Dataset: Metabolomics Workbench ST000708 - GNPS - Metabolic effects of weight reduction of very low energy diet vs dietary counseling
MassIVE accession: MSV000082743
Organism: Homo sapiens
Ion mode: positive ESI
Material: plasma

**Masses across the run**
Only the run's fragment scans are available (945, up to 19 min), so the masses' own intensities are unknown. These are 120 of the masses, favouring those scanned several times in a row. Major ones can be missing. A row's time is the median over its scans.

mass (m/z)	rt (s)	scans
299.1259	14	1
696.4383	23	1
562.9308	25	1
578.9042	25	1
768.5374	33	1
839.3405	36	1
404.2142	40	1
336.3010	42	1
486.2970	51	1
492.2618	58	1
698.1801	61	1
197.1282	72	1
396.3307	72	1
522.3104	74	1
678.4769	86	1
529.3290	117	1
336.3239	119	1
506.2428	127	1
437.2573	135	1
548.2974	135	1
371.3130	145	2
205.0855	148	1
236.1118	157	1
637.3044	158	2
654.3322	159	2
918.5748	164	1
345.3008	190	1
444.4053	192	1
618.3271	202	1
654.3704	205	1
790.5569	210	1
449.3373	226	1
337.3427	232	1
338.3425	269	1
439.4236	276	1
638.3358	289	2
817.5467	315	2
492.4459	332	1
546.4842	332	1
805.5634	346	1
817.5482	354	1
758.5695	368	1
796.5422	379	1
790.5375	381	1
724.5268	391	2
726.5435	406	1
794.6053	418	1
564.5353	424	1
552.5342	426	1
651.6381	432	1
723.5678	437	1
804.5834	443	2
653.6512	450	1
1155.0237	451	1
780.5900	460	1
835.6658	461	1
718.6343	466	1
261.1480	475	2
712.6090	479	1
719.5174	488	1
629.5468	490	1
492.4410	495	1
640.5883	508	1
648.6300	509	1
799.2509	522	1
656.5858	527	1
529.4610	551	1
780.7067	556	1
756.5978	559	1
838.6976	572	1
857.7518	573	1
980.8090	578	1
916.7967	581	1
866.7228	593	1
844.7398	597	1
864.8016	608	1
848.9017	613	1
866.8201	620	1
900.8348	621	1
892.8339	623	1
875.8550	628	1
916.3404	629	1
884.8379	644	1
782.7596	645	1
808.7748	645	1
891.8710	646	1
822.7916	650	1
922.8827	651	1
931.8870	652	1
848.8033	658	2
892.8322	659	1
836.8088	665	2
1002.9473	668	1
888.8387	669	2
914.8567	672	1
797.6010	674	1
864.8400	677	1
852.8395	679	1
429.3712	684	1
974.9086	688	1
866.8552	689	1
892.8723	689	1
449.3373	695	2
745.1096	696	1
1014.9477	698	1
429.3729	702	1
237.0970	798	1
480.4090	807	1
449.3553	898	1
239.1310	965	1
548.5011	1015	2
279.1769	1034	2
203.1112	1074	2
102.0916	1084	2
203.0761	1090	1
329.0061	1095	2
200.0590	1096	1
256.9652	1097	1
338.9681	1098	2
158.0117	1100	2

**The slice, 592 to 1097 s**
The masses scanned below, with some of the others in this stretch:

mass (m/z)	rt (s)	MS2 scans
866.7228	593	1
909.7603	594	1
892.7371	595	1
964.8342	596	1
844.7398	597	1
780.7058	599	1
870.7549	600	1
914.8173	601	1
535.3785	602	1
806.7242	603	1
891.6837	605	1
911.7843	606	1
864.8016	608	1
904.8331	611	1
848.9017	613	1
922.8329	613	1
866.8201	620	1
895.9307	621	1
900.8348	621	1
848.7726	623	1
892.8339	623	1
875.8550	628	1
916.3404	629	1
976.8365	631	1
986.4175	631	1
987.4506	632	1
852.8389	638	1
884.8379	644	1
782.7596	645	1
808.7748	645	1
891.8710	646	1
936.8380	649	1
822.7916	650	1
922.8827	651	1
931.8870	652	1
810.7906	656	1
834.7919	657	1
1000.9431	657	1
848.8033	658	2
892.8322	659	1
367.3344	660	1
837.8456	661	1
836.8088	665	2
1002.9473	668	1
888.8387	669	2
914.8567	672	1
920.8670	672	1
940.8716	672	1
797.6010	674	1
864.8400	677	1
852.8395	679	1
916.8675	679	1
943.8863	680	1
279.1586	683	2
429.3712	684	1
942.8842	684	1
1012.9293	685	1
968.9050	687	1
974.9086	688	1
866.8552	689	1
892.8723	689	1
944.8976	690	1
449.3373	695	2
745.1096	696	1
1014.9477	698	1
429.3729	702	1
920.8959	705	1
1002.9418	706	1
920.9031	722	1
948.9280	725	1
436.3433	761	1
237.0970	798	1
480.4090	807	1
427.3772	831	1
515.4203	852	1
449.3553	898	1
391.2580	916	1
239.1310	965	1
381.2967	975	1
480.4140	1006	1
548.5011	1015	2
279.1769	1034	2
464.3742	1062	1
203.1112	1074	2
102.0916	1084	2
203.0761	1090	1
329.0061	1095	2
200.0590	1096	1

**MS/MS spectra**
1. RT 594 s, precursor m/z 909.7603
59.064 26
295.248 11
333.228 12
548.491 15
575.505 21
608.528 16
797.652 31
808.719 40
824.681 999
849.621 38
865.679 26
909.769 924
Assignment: Tentative composition C57H101N2O6+. This ion alone may not settle the call.

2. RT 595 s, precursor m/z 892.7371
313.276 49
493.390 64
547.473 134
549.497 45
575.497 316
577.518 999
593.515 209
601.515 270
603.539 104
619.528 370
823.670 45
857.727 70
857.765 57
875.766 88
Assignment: Likely formula C57H94O6 ([M+NH4]+, ion C57H98NO6+). Class: Glycerolipids. A better scan would help confirm this.
Fragment ions: 493.390 C30H53O5+; 547.473 C35H63O4+; 577.518 C37H69O4+; 593.515 C37H69O5+; 601.515 C39H69O4+; 619.528 C39H71O5+

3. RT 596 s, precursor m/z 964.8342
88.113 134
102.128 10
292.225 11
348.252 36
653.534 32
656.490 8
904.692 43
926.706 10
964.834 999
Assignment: Tentative composition C62H110NO6+.
Fragment ions: 88.113 C5H14N+; 102.128 C6H16N+; 292.225 C18H30NO2+; 348.252 C21H34NO3+; 653.534 C42H71NO4+•; 656.490 C40H66NO6+; 964.834 C62H110NO6+ (precursor)

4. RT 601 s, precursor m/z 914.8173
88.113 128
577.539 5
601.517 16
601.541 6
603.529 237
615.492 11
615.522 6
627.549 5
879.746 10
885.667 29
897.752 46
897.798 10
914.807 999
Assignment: Tentative composition C58H108NO6+. A better scan would help confirm this.

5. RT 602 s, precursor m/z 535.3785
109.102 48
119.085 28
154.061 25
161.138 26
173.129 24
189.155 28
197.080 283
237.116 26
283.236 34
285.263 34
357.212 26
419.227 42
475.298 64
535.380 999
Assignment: Fragments with one fitting formula: 161.138 C6H17N4O+, 119.085 C9H11+. Tentative formulas, best first: C27H55N2O6S+ 0.17. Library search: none.

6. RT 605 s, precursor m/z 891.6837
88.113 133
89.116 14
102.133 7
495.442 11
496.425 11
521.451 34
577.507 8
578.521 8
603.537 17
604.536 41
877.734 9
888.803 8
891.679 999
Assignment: Tentative composition C55H96KO6+. This ion alone may not settle the call.

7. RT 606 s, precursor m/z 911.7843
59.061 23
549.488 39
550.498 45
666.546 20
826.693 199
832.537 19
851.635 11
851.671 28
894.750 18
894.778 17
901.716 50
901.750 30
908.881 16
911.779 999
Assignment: Tentative composition C57H103N2O6+. This ion alone may not settle the call.
Fragment ions: 59.061 C2H7N2+; 549.488 C35H65O4+; 550.498 C38H64NO+; 666.546 C43H72NO4+; 826.693 C52H92NO6+ (loss of C5H11N); 894.750 C57H100NO6+ (loss of NH3); 911.779 C57H103N2O6+ (precursor)

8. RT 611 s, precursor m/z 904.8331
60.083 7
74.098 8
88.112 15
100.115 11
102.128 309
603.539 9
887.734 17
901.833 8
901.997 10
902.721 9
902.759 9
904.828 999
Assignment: Tentative composition C57H110NO6+. A better scan would help confirm this.

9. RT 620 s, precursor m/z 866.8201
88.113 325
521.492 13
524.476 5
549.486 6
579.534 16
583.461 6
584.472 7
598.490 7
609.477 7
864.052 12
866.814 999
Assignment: Tentative composition C54H108NO6+.
Fragment ions: 579.534 C37H71O4+; 866.814 C54H108NO6+ (precursor)

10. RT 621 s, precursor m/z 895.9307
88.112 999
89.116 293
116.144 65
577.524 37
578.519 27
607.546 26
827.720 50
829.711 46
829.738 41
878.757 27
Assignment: Fragments with one fitting formula: 116.144 C7H18N+, 88.112 C5H14N+. No formula scored well. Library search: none.

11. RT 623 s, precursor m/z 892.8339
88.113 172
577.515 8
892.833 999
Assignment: Tentative composition C56H110NO6+. A better scan would help confirm this.

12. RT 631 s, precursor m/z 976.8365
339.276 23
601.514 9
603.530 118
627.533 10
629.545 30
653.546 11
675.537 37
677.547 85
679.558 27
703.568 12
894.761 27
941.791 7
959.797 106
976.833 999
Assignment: The ion is C63H110NO6+.

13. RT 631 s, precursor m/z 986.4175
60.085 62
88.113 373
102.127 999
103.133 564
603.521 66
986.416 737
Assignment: Fragments with one fitting formula: 102.127 C6H16N+, 88.113 C5H14N+. No formula scored well. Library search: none.

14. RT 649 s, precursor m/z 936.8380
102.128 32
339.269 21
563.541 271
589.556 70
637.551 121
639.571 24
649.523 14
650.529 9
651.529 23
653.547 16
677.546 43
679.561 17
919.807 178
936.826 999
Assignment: Tentative composition C61H110NO5+.
Fragment ions: 339.269 C24H35O+; 563.541 C37H71O3+; 589.556 C39H73O3+; 637.551 C43H73O3+; 639.571 C43H75O3+; 653.547 C43H73O4+; 679.561 C45H75O4+; 919.807 C61H107O5+ (loss of NH3); 936.826 C61H110NO5+ (precursor)

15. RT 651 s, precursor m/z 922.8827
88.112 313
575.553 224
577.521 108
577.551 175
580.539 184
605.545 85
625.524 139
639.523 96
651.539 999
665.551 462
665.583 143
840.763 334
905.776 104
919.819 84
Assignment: Tentative composition C58H116NO6+.

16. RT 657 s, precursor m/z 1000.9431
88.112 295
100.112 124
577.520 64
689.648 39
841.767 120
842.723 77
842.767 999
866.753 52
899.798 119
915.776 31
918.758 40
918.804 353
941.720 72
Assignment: Fragments with one fitting formula: 100.112 C6H14N+, 88.112 C5H14N+. No formula scored well. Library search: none.

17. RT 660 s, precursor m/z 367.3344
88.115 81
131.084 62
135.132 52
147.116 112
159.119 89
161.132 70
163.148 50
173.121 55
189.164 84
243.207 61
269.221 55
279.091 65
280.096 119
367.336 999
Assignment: Tentative composition C27H43+. A better scan would help confirm this.

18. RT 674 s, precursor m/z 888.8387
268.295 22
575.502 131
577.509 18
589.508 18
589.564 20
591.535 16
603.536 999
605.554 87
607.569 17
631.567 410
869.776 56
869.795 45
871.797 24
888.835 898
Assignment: Tentative composition C57H110NO5+.
Fragment ions: 575.502 C37H67O4+; 603.536 C39H71O4+; 631.567 C41H75O4+; 888.835 C57H110NO5+ (precursor)

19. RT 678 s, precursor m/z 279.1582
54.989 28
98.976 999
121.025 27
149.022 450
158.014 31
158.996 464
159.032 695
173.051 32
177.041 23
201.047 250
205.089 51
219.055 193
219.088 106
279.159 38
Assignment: Probably not a sample metabolite as such: calcium adduct ion, CaC10H27N2O4+.

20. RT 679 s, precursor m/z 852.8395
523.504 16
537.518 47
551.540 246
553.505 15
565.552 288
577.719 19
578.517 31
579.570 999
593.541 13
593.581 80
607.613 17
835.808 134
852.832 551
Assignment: Likely formula C54H106O5 ([M+NH4]+, ion C54H110NO5+).
Fragment ions: 551.540 C36H71O3+; 565.552 C37H73O3+; 579.570 C38H75O3+; 835.808 C54H107O5+ (loss of NH3); 852.832 C54H110NO5+ (precursor)

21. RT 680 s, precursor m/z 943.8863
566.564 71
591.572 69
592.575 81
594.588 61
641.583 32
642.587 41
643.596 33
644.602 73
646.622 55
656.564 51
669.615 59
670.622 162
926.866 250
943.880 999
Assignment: Tentative composition C61H116NO5+. Class: Glycerolipids. What was isolated is the M+1 isotope of that ion.

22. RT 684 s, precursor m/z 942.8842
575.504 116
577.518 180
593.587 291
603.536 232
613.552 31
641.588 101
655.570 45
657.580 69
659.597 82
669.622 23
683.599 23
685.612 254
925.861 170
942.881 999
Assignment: Likely formula C61H112O5 ([M+NH4]+, ion C61H116NO5+). Class: Glycerolipids.
Fragment ions: 575.504 C37H67O4+; 577.518 C37H69O4+; 593.587 C39H77O3+; 603.536 C39H71O4+; 613.552 C41H73O3+; 641.588 C43H77O3+; 657.580 C43H77O4+; 659.597 C43H79O4+; 685.612 C45H81O4+; 925.861 C61H113O5+ (loss of NH3); 942.881 C61H116NO5+ (precursor)

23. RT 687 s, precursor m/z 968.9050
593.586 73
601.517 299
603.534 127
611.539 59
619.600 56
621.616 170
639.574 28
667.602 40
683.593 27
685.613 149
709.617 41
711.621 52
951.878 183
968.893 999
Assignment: Tentative composition C63H118NO5+.
Fragment ions: 593.586 C39H77O3+; 601.517 C39H69O4+; 603.534 C39H71O4+; 611.539 C41H71O3+; 619.600 C41H79O3+; 621.616 C41H81O3+; 639.574 C43H75O3+; 667.602 C45H79O3+; 683.593 C45H79O4+; 685.613 C45H81O4+; 951.878 C63H115O5+ (loss of NH3); 968.893 C63H118NO5+ (precursor)

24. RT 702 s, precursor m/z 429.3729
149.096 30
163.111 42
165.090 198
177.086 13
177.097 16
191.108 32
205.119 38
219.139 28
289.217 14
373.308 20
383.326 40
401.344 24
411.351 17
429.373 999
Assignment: The ion is C29H49O2+. Class: Prenol lipids. A better scan would help confirm this.
Fragment ions: 149.096 C10H13O+; 163.111 C11H15O+; 165.090 C10H13O2+; 219.139 C14H19O2+; 289.217 C19H29O2+; 373.308 C25H41O2+ (loss of C4H8); 429.373 C29H49O2+ (precursor)
Structure candidates for C29H48O2 [M+H]+, most likely first: Cc1c(C)c2c(c(C)c1O)CCC(C)(C=CCC(C)CCCC(C)CCCC(C)C)O2 23%; other 77%

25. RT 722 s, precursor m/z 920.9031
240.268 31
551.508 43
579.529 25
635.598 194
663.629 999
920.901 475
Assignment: Tentative composition C59H118NO5+.
Fragment ions: 635.598 C41H79O4+; 663.629 C43H83O4+; 920.901 C59H118NO5+ (precursor)

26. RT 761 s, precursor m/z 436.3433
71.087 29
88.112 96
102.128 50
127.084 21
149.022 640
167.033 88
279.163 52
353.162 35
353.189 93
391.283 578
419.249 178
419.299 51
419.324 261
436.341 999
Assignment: Fragments with one fitting formula: 102.128 C6H16N+, 88.112 C5H14N+. No formula scored well. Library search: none.

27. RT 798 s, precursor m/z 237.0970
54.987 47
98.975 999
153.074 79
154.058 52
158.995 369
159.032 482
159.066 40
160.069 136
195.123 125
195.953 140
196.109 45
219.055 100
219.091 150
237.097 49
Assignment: Probably not a sample metabolite as such: calcium adduct ion, CaC6H19N3O4+.

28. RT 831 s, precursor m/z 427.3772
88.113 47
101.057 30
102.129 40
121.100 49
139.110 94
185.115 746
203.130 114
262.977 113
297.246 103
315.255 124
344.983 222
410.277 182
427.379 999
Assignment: The ion is C26H51O4+. A better scan would help confirm this.

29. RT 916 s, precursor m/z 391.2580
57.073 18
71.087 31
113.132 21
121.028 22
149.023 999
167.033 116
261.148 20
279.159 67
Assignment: Tentative formulas, best first: C22H35N2O4+ 0.33. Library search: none.

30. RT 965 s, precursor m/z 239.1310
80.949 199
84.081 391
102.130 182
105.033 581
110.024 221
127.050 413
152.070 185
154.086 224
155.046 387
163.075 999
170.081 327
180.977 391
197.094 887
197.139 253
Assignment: Fragments with one fitting formula: 84.081 C5H10N+. No formula scored well. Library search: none.

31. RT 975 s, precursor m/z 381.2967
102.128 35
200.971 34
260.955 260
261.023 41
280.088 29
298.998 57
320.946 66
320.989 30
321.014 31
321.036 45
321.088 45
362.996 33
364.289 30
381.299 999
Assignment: Fragments with one fitting formula: 102.128 C6H16N+. No formula scored well. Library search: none.

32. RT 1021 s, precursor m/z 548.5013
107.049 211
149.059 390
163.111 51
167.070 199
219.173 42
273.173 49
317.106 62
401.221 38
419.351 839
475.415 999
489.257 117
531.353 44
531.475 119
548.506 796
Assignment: Likely Irganox 1076, CCCCCCCCCCCCCCCCCCOC(=O)CCc1cc(C(C)(C)C)c(O)c(C(C)(C)C)c1 or a close isomer (C35H62O3, [M+NH4]+). Class: Fatty Acyls.
Fragment ions: 107.049 C7H7O+; 149.059 C9H9O2+; 163.111 C11H15O+; 167.070 C9H11O3+; 219.173 C15H23O+; 419.351 C27H47O3+; 475.415 C31H55O3+ (loss of C4H11N); 531.475 C35H63O3+ (loss of NH3); 548.506 C35H66NO3+ (precursor)
Structure candidates for C35H62O3 [M+NH4]+, most likely first: Irganox 1076, CCCCCCCCCCCCCCCCCCOC(=O)CCc1cc(C(C)(C)C)c(O)c(C(C)(C)C)c1 39%; octadecyl 3-(2,3-ditert-butyl-4-hydroxyphenyl)propanoate, CCCCCCCCCCCCCCCCCCOC(=O)CCc1ccc(O)c(C(C)(C)C)c1C(C)(C)C 3%; other 58%

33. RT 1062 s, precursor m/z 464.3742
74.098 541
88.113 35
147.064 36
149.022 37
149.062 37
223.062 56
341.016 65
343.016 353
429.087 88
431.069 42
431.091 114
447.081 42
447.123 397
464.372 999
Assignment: Tentative composition C28H50NO4+. A better scan would help confirm this.

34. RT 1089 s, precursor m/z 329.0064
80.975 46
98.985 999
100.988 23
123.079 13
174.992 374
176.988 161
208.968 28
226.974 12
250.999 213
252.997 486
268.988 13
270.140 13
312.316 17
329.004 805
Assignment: Tentative formulas, best first: C9H12N2NaO6P2+ 0.12. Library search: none.

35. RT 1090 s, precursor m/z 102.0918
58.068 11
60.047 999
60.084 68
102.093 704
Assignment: Tentative composition C5H12NO+. Some main peaks are unassigned, so the spectrum may be mixed.

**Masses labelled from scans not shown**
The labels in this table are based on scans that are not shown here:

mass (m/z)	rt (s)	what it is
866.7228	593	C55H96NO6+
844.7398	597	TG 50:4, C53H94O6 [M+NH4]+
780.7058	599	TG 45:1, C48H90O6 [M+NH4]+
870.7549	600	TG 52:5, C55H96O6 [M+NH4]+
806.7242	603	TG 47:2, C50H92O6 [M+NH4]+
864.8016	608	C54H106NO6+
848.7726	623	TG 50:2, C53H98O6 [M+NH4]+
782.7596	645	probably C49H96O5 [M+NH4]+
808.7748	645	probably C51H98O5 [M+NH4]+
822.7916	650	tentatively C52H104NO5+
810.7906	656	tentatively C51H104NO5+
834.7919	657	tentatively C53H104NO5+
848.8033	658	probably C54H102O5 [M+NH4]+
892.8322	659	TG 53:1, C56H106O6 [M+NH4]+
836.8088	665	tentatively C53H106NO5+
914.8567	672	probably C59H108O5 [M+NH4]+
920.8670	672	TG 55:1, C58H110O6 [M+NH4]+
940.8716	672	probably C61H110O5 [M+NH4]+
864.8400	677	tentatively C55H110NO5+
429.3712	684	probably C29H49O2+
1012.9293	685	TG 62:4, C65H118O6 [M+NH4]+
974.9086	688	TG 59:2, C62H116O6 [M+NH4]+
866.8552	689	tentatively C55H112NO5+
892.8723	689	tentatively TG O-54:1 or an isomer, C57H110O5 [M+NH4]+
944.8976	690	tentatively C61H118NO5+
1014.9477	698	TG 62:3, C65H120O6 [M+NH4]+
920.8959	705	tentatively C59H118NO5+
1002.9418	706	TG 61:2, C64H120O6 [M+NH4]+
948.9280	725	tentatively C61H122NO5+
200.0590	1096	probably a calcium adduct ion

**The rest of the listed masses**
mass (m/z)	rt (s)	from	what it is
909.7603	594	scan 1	tentatively C57H101N2O6+
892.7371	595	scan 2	probably C57H94O6 [M+NH4]+
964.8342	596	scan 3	tentatively C62H110NO6+
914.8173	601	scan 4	tentatively C58H108NO6+
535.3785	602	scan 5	not assigned
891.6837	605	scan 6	tentatively C55H96KO6+
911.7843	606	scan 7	tentatively C57H103N2O6+
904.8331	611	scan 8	tentatively C57H110NO6+
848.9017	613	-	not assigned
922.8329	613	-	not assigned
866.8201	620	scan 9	tentatively C54H108NO6+
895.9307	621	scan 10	not assigned
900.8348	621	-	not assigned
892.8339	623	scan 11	tentatively C56H110NO6+
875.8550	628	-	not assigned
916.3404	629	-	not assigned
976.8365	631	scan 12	probably C63H110NO6+
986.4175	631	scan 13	not assigned
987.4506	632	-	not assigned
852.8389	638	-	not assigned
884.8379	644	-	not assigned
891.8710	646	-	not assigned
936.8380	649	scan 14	tentatively C61H110NO5+
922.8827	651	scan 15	tentatively C58H116NO6+
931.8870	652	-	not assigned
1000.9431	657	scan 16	not assigned
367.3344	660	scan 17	tentatively C27H43+
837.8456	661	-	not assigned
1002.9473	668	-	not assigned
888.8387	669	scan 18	tentatively C57H110NO5+
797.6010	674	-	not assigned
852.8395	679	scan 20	probably C54H106O5 [M+NH4]+
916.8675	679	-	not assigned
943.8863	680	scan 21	perhaps an isotope peak of C61H116NO5+
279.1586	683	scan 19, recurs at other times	probably a calcium adduct ion (perhaps background, or a peak's tail)
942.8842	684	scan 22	probably C61H112O5 [M+NH4]+
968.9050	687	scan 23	tentatively C63H118NO5+
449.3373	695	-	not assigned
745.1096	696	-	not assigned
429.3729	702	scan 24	probably C29H49O2+
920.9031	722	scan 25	tentatively C59H118NO5+
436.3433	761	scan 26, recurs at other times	not assigned (perhaps background, or a peak's tail)
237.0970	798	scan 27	probably a calcium adduct ion
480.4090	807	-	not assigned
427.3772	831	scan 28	probably C26H51O4+
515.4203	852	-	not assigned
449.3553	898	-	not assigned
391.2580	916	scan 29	not assigned
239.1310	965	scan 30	not assigned
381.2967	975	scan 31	not assigned
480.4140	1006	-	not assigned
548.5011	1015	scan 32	likely Irganox 1076 or an isomer, C35H62O3 [M+NH4]+, usually a lab contaminant
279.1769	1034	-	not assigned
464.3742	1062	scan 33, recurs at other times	tentatively C28H50NO4+ (perhaps background, or a peak's tail)
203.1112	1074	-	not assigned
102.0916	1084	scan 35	tentatively C5H12NO+ (the spectrum may be mixed)
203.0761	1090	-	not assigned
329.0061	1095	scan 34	not assigned